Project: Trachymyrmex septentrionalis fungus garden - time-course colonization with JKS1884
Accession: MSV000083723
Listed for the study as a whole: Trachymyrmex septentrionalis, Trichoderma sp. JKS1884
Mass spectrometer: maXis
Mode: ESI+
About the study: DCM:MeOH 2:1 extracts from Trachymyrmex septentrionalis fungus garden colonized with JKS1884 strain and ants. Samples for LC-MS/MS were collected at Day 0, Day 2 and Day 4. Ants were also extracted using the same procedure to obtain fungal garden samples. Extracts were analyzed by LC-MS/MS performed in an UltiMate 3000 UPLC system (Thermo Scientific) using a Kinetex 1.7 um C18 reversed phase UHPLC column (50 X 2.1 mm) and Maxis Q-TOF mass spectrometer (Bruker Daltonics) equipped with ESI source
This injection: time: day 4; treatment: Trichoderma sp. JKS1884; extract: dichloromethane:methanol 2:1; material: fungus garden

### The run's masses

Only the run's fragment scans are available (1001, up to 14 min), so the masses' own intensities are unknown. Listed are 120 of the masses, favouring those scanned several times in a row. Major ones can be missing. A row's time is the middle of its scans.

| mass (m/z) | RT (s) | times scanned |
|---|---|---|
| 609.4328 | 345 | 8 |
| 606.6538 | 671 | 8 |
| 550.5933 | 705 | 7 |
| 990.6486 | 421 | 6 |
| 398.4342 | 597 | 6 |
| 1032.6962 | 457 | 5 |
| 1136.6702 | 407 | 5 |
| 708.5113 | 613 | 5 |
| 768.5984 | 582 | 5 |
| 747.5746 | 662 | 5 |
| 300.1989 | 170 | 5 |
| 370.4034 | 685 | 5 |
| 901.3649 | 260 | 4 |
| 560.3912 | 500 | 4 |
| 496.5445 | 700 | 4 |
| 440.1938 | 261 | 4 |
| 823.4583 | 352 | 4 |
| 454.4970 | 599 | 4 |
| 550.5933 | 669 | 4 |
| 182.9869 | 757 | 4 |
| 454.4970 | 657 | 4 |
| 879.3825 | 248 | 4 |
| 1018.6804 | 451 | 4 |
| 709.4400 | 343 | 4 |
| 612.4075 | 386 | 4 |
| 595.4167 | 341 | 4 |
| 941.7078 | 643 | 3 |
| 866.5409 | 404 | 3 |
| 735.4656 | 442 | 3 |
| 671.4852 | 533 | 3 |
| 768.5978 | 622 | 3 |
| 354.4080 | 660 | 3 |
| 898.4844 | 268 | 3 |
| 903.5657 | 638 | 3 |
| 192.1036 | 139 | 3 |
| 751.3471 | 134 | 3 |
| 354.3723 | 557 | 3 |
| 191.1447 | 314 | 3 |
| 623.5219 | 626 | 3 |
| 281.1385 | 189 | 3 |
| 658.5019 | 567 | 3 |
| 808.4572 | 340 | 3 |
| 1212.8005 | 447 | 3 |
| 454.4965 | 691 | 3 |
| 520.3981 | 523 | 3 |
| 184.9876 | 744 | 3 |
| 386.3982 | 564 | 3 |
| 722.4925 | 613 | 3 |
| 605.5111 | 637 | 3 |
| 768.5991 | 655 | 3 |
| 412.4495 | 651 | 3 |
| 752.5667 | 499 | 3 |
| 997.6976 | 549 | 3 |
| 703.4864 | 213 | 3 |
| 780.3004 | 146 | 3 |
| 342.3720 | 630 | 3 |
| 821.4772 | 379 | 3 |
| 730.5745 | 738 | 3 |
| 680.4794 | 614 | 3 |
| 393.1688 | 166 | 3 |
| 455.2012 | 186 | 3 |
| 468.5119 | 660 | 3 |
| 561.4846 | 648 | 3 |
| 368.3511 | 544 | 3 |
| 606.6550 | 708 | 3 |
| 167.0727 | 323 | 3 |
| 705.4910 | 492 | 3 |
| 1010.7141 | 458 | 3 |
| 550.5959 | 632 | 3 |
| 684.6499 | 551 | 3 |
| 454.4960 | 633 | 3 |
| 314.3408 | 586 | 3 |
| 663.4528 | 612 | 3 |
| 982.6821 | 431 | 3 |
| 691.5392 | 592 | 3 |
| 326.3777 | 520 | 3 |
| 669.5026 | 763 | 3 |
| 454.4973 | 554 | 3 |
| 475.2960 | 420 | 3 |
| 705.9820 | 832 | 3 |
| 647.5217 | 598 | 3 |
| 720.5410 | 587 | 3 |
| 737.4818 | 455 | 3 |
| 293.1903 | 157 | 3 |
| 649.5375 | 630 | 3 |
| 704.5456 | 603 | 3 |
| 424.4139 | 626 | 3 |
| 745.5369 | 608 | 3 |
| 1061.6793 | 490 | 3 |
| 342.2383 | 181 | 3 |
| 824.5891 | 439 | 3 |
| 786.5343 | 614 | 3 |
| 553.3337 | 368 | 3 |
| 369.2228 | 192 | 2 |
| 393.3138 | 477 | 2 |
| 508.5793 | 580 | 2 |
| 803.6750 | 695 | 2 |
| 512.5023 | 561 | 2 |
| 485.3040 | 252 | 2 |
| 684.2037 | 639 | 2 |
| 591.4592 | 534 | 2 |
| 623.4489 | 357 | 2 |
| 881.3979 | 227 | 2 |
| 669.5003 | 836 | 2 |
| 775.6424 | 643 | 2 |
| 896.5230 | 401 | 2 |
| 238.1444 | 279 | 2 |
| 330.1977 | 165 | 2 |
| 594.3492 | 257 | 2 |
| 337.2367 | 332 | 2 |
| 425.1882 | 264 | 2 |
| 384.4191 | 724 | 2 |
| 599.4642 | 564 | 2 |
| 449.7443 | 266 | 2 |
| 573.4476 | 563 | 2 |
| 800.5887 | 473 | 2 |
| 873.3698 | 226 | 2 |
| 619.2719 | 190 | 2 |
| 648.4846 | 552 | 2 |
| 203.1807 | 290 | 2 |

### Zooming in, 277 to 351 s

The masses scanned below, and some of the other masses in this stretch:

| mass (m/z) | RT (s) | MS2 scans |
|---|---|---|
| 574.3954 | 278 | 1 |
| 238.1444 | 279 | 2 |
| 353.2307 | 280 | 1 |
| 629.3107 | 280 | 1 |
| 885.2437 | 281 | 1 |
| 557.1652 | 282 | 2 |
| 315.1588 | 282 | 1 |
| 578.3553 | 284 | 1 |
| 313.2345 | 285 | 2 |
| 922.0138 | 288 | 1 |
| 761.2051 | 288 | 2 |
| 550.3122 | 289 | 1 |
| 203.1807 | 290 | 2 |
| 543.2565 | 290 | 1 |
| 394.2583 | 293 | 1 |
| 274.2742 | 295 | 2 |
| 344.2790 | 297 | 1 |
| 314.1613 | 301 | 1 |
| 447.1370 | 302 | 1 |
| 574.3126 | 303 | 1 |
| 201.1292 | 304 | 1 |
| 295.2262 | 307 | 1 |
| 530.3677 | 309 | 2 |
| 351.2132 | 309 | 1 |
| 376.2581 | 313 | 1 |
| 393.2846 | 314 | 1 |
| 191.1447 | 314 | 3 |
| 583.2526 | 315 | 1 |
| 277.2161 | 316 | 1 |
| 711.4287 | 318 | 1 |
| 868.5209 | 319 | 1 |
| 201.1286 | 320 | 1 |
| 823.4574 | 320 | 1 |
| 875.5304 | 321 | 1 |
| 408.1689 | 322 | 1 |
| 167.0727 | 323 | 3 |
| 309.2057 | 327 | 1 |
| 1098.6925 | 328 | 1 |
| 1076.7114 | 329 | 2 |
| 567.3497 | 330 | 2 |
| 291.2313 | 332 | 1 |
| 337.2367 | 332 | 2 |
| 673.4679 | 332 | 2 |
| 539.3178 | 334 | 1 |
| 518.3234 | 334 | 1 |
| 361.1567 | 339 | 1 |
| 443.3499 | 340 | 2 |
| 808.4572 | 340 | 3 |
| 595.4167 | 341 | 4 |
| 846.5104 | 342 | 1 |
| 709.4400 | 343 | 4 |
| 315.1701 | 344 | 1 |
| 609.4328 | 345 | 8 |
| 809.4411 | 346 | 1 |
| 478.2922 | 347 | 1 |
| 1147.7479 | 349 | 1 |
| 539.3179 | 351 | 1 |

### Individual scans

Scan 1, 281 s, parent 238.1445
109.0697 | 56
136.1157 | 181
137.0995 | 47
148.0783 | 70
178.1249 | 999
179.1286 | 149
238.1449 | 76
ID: The ion is C13H20NO3+. A better scan would help confirm this. Much of the strong signal is not assigned to this ion.

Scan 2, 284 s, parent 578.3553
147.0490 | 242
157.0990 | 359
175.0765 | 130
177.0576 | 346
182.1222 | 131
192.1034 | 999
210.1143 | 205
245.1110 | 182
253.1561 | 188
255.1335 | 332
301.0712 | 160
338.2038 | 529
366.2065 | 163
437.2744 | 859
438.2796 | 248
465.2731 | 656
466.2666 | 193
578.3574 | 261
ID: Likely destruxin A, C=CCC1OC(=O)CCNC(=O)C(C)N(C)C(=O)C(C(C)C)N(C)C(=O)C(C(C)CC)NC(=O)C2CCCN2C1=O or a close isomer (C29H47N5O7, [M+H]+). Confidence 0.73. Likely class: Peptidomimetics.
Peaks: 578.3574 = C29H48N5O7+ precursor; 466.2666 = C22H36N5O6+; 465.2731 = C23H37N4O6+; 338.2038 = C12H28N5O6+; 301.0712 = C16H13O6+; 253.1561 = C13H21N2O3+; 245.1110 = C5H17N4O7+; 210.1143 = C11H16NO3+; 192.1034 = C11H14NO2+; 177.0576 = C13H7N+•; 175.0765 = C11H11O2+; 157.0990 = C7H13N2O2+

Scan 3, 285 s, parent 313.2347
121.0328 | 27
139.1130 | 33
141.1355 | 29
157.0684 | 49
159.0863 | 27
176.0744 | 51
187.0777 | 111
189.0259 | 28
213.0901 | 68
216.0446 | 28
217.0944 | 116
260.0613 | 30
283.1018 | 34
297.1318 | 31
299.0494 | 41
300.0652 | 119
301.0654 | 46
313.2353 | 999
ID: No annotation.

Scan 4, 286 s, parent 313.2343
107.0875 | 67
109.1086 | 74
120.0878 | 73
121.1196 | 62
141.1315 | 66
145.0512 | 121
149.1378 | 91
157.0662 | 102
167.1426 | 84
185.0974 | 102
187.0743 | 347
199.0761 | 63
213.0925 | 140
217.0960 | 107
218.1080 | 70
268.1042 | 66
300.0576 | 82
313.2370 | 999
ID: Not annotated.

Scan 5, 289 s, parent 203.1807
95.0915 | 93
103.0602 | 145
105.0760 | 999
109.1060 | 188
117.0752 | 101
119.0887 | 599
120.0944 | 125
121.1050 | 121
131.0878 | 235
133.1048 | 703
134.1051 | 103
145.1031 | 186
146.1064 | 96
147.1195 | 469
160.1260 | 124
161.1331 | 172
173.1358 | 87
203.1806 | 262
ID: Precursor loses C4H8 to 147.1195. By mass alone: 161.1331 C12H17+.

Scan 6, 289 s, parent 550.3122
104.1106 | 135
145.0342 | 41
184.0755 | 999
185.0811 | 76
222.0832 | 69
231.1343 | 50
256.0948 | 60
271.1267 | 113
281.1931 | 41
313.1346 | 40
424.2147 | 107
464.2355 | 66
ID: A weak lead: PS 20:0, C26H50NO10P, [M+H-H2O]+. Confidence 0.58.
Peaks: 281.1931 = C20H25O+; 256.0948 = C8H19NO6P+

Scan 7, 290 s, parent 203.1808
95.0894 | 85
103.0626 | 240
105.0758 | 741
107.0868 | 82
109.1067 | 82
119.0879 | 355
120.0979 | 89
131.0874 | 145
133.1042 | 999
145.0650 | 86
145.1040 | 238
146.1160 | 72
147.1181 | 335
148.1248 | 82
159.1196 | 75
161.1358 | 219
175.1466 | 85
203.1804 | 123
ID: The ion is C15H23+. Much of the strong signal is not assigned to this ion.

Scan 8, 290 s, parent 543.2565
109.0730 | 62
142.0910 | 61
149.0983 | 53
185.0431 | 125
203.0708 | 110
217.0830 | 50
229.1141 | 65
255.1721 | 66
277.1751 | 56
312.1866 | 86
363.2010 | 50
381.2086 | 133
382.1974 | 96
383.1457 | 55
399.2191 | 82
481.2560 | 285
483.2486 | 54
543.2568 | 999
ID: Tentative composition C28H40NaO9+.

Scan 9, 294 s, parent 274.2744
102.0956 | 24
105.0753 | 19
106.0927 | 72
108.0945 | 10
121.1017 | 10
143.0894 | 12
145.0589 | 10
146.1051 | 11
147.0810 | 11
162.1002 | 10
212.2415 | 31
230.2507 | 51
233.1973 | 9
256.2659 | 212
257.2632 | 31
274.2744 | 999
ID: Likely formula C16H35NO2 ([M+H]+, ion C16H36NO2+). Confidence 0.87.
Peaks: 274.2744 = C16H36NO2+ precursor; 256.2659 = C16H34NO+ loss of H2O; 121.1017 = C9H13+

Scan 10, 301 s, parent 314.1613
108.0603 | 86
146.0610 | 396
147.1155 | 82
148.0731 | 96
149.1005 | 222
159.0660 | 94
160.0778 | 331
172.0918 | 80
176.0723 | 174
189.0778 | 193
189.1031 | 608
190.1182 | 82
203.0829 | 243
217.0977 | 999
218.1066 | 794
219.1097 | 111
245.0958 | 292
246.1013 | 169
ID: Precursor loses C5H8 to 246.1013.

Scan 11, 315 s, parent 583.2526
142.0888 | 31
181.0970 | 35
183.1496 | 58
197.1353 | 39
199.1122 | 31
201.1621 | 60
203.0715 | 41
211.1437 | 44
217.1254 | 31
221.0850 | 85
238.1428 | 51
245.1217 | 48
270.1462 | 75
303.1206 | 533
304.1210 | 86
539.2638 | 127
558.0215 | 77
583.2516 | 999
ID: The ion is C30H40NaO10+. Confidence 0.97. Likely class: Prenol lipids. A better scan would help confirm this.
Peaks: 583.2516 = C30H40NaO10+ precursor; 539.2638 = C29H40NaO8+ loss of CO2; 303.1206 = C15H20NaO5+; 203.0715 = C12H11O3+; 199.1122 = C14H15O+

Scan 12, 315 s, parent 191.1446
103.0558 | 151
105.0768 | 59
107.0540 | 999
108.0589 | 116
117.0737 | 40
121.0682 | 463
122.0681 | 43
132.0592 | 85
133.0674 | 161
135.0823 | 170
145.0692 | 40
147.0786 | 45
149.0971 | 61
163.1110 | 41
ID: Precursor loses C4H8 to 135.0823. By mass alone: 103.0558 C8H7+.

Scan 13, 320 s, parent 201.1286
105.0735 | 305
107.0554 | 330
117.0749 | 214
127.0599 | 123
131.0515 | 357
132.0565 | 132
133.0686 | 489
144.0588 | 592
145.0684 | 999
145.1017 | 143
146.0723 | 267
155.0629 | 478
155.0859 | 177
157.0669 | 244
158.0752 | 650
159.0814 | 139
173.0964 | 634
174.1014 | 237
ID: By mass alone: 155.0859 C12H11+, 145.1017 C11H13+.

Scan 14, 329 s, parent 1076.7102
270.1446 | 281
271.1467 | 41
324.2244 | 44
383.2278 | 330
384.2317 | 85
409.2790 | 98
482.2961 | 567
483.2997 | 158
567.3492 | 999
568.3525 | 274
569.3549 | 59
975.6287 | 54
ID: Tentative composition C53H94N11O12+.

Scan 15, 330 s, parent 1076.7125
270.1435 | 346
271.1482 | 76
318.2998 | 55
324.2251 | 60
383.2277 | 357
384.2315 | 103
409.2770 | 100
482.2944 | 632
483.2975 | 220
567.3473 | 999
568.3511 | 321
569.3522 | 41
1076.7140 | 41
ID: Tentative composition C53H94N11O12+. Confidence 0.54.

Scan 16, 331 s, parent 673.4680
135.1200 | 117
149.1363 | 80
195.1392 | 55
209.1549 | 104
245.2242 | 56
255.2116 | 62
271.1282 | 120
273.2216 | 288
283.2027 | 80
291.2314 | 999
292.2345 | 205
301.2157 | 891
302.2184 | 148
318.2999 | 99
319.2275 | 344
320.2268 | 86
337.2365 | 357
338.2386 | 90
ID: Tentative composition C40H65O8+. A better scan would help confirm this.

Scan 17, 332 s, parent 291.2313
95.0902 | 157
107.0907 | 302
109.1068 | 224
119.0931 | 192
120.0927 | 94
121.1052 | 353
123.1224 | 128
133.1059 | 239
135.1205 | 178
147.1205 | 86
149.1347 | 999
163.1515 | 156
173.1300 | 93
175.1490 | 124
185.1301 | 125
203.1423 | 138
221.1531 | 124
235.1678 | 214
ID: The ion is C19H31O2+. Much of the strong signal is not assigned to this ion.

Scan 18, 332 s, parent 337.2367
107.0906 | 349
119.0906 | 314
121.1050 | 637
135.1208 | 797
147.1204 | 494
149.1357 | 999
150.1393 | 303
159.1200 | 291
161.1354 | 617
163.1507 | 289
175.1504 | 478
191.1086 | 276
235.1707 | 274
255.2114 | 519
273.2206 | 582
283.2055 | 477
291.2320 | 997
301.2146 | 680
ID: The ion is C20H33O4+. A better scan would help confirm this. Much of the strong signal is not assigned to this ion.

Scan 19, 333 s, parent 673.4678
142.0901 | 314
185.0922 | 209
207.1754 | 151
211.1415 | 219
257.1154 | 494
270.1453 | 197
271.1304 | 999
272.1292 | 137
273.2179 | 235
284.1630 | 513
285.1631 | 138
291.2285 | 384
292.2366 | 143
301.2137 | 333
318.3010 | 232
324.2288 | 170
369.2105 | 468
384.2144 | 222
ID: The ion is C40H65O8+. A better scan would help confirm this.

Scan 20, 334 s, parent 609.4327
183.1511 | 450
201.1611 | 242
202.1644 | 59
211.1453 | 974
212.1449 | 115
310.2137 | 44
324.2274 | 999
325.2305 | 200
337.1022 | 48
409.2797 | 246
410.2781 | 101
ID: Likely formula C31H56N6O6 ([M+H]+, ion C31H57N6O6+). Confidence 0.81.
Candidates for C31H56N6O6 [M+H]+, with the chance of each: CCC(C)C(NC(=O)C1CCCN1)C(=O)NC(CC(C)C)C(=O)NC(C)(C)C(=O)N1CCCC1C(=O)NC(CO)C(C)C (0.13); none of these (0.87)
Peaks: 410.2781 = C20H36N5O4+; 409.2797 = C16H37N6O6+; 310.2137 = C16H28N3O3+; 212.1449 = C15H18N+; 211.1453 = C11H19N2O2+; 201.1611 = C10H21N2O2+; 183.1511 = C10H19N2O+

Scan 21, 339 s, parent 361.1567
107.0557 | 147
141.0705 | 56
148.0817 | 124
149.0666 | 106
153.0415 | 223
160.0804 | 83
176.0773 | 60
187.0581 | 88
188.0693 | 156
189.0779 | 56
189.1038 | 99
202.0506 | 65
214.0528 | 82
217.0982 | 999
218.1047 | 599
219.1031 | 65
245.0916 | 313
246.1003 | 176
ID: Likely Fusaperazine E, CSC1C(=O)N(C)C(=Cc2ccc(OCC=C(C)C)cc2)C(=O)N1C (C19H24N2O3S, [M+H]+). Confidence 0.81. Likely class: Carboxylic acids and derivatives.
Candidates for C19H24N2O3S [M+H]+, with the chance of each: Fusaperazine E, CSC1C(=O)N(C)C(=Cc2ccc(OCC=C(C)C)cc2)C(=O)N1C (0.81); none of these (0.19)
Peaks: 246.1003 = C13H14N2O3+•; 218.1047 = C12H14N2O2+•; 217.0982 = C12H13N2O2+; 202.0506 = C11H8NO3+; 189.1038 = C11H13N2O+; 187.0581 = C12H11S+; 160.0804 = C7H14NOS+; 141.0705 = C11H9+

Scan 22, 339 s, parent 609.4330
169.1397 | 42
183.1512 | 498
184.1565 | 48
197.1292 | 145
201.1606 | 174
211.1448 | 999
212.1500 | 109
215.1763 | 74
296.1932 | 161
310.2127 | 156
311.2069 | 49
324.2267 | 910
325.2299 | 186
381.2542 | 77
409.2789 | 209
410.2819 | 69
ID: Likely formula C31H56N6O6 ([M+H]+, ion C31H57N6O6+). Confidence 0.81.
Candidates for C31H56N6O6 [M+H]+, with the chance of each: CCC(C)C(NC(=O)C1CCCN1)C(=O)NC(CC(C)C)C(=O)NC(C)(C)C(=O)N1CCCC1C(=O)NC(CO)C(C)C (0.12); none of these (0.88)
Peaks: 409.2789 = C16H37N6O6+; 324.2267 = C12H30N5O5+; 296.1932 = C10H26N5O5+; 215.1763 = C11H23N2O2+; 211.1448 = C11H19N2O2+; 201.1606 = C10H21N2O2+; 197.1292 = C10H17N2O2+; 183.1512 = C10H19N2O+

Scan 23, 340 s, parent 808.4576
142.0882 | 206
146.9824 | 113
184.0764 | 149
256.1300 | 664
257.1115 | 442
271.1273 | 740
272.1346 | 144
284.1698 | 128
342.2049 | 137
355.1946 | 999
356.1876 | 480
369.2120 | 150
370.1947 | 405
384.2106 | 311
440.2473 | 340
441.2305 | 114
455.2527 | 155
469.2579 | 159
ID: Not annotated.

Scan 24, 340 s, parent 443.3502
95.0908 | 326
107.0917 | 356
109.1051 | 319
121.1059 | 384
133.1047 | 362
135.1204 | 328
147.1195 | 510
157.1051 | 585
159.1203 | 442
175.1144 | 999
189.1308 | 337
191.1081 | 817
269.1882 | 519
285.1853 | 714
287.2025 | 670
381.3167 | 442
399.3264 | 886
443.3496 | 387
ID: Not annotated.

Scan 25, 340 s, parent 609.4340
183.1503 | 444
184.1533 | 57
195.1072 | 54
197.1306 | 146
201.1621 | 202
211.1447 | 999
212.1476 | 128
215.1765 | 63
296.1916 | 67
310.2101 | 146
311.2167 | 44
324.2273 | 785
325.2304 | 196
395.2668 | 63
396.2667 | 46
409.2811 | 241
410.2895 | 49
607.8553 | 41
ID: Likely formula C31H56N6O6 ([M+H]+, ion C31H57N6O6+). Confidence 0.81.
Candidates for C31H56N6O6 [M+H]+, with the chance of each: CCC(C)C(NC(=O)C1CCCN1)C(=O)NC(CC(C)C)C(=O)NC(C)(C)C(=O)N1CCCC1C(=O)NC(CO)C(C)C (0.12); none of these (0.88)
Peaks: 410.2895 = C23H40NO5+; 395.2668 = C20H35N4O4+; 310.2101 = C11H28N5O5+; 215.1765 = C11H23N2O2+; 211.1447 = C11H19N2O2+; 201.1621 = C10H21N2O2+; 197.1306 = C10H17N2O2+; 183.1503 = C10H19N2O+

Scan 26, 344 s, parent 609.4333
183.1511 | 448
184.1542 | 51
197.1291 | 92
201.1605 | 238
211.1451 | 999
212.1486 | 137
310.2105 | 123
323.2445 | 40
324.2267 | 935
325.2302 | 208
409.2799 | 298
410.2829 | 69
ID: Likely formula C31H56N6O6 ([M+H]+, ion C31H57N6O6+). Confidence 0.82.
Candidates for C31H56N6O6 [M+H]+, with the chance of each: CCC(C)C(NC(=O)C1CCCN1)C(=O)NC(CC(C)C)C(=O)NC(C)(C)C(=O)N1CCCC1C(=O)NC(CO)C(C)C (0.13); none of these (0.87)
Peaks: 409.2799 = C16H37N6O6+; 324.2267 = C12H30N5O5+; 310.2105 = C11H28N5O5+; 211.1451 = C11H19N2O2+; 201.1605 = C10H21N2O2+; 197.1291 = C10H17N2O2+; 183.1511 = C10H19N2O+

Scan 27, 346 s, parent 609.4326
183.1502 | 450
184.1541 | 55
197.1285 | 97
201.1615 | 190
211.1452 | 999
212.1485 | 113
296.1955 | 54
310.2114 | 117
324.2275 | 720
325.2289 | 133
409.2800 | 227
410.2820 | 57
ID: Likely formula C31H56N6O6 ([M+H]+, ion C31H57N6O6+). Confidence 0.82.
Candidates for C31H56N6O6 [M+H]+, with the chance of each: CCC(C)C(NC(=O)C1CCCN1)C(=O)NC(CC(C)C)C(=O)NC(C)(C)C(=O)N1CCCC1C(=O)NC(CO)C(C)C (0.13); none of these (0.87)
Peaks: 409.2800 = C16H37N6O6+; 296.1955 = C10H26N5O5+; 211.1452 = C11H19N2O2+; 201.1615 = C10H21N2O2+; 197.1285 = C10H17N2O2+; 183.1502 = C10H19N2O+

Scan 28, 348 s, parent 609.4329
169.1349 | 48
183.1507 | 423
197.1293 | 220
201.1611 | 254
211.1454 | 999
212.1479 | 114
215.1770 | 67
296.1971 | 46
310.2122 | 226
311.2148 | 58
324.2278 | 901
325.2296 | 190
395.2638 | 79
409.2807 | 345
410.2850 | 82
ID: Likely formula C31H56N6O6 ([M+H]+, ion C31H57N6O6+). Confidence 0.82.
Candidates for C31H56N6O6 [M+H]+, with the chance of each: CCC(C)C(NC(=O)C1CCCN1)C(=O)NC(CC(C)C)C(=O)NC(C)(C)C(=O)N1CCCC1C(=O)NC(CO)C(C)C (0.13); none of these (0.87)
Peaks: 395.2638 = C15H35N6O6+; 215.1770 = C11H23N2O2+; 211.1454 = C11H19N2O2+; 201.1611 = C10H21N2O2+; 197.1293 = C10H17N2O2+; 183.1507 = C10H19N2O+; 169.1349 = C9H17N2O+

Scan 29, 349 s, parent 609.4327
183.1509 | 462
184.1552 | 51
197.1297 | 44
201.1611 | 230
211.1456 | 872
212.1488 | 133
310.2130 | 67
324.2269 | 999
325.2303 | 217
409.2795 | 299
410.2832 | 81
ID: Likely formula C31H56N6O6 ([M+H]+, ion C31H57N6O6+). Confidence 0.82.
Candidates for C31H56N6O6 [M+H]+, with the chance of each: CCC(C)C(NC(=O)C1CCCN1)C(=O)NC(CC(C)C)C(=O)NC(C)(C)C(=O)N1CCCC1C(=O)NC(CO)C(C)C (0.13); none of these (0.87)
Peaks: 409.2795 = C16H37N6O6+; 324.2269 = C12H30N5O5+; 310.2130 = C16H28N3O3+; 211.1456 = C11H19N2O2+; 201.1611 = C10H21N2O2+; 197.1297 = C10H17N2O2+; 183.1509 = C10H19N2O+

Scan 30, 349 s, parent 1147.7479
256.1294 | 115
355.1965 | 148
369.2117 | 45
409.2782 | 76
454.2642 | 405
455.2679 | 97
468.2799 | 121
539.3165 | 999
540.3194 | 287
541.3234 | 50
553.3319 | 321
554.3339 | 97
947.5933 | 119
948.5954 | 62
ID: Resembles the [M+H]+ spectrum of Trichodermide D (CCC(C)C(NC(=O)C(CCC(N)=O)NC(=O)C(C)(C)NC(C)=O)C(=O)NC(C(=O)NC(C)(C)C(=O)N1CCCC1C(=O)NC(C(=O)NC(CC(C)C)C(=O)NC(C)(C)C(=O)N1CCCC1C(=O)NC(CO)C(C)C)C(C)CC)C(C)C, m/z 1161.7606); the precursor differs by -CH2. So [M+H]+ of C56H98N12O13. Most simply one CH2 fewer (demethylated form or lower homolog), position undetermined. The formula is firmer than the structure.

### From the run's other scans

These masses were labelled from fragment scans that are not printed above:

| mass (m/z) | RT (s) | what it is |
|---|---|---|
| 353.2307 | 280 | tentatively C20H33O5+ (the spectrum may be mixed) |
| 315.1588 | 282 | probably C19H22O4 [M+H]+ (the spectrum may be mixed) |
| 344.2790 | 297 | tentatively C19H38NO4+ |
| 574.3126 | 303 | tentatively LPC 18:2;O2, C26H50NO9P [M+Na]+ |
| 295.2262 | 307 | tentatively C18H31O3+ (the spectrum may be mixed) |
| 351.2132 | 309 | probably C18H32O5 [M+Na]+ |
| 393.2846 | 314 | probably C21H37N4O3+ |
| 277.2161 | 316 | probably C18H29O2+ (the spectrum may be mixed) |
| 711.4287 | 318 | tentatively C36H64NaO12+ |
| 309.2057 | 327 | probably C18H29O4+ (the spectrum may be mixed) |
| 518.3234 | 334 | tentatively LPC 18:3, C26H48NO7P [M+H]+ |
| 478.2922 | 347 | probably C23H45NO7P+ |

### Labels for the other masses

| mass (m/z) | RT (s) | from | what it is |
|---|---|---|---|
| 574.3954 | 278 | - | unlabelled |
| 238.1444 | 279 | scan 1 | probably C13H20NO3+ (the spectrum may be mixed) |
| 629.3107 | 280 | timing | probably [2M+H]+ of the molecule that gives 315.1588 (C19H22O4) |
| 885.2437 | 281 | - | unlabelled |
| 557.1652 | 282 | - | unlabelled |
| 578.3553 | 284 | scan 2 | likely destruxin A or an isomer, C29H47N5O7 [M+H]+ |
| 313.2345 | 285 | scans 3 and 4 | unlabelled |
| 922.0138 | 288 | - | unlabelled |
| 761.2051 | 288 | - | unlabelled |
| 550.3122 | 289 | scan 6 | tentatively PS 20:0, C26H50NO10P [M+H-H2O]+ |
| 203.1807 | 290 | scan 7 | probably C15H23+ (the spectrum may be mixed) |
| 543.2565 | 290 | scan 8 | tentatively C28H40NaO9+ |
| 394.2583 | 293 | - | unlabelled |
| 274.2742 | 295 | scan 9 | probably C16H35NO2 [M+H]+ |
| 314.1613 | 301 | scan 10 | unlabelled |
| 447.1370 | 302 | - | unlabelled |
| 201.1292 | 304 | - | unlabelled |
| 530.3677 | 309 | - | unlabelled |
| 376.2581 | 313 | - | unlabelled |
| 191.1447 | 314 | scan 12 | unlabelled |
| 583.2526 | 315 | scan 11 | probably C30H40NaO10+ |
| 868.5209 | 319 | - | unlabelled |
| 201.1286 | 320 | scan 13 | unlabelled |
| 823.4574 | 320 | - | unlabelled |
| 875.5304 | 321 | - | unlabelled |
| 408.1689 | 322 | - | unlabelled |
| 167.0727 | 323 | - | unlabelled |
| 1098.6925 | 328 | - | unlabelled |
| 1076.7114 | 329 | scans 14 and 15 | tentatively C53H94N11O12+ |
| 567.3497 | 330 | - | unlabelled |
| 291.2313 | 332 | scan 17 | probably C19H31O2+ (the spectrum may be mixed) |
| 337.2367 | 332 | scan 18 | probably C20H33O4+ (the spectrum may be mixed) |
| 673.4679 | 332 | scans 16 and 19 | tentatively C40H65O8+ |
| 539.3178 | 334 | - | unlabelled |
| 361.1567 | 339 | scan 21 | likely Fusaperazine E, C19H24N2O3S [M+H]+ |
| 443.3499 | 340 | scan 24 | unlabelled |
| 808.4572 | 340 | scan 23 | unlabelled |
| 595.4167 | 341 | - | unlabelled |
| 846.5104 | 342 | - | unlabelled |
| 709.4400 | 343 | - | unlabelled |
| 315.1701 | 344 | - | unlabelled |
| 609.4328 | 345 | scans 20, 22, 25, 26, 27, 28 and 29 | probably C31H56N6O6 [M+H]+ |
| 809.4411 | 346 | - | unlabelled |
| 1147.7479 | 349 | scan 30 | probably C56H98N12O13 [M+H]+ |
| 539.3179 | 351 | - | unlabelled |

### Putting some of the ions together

- At 282 s, 2 masses probably come from one molecule, C19H22O4: 315.1588 [M+H]+ and 629.3107 [2M+H]+.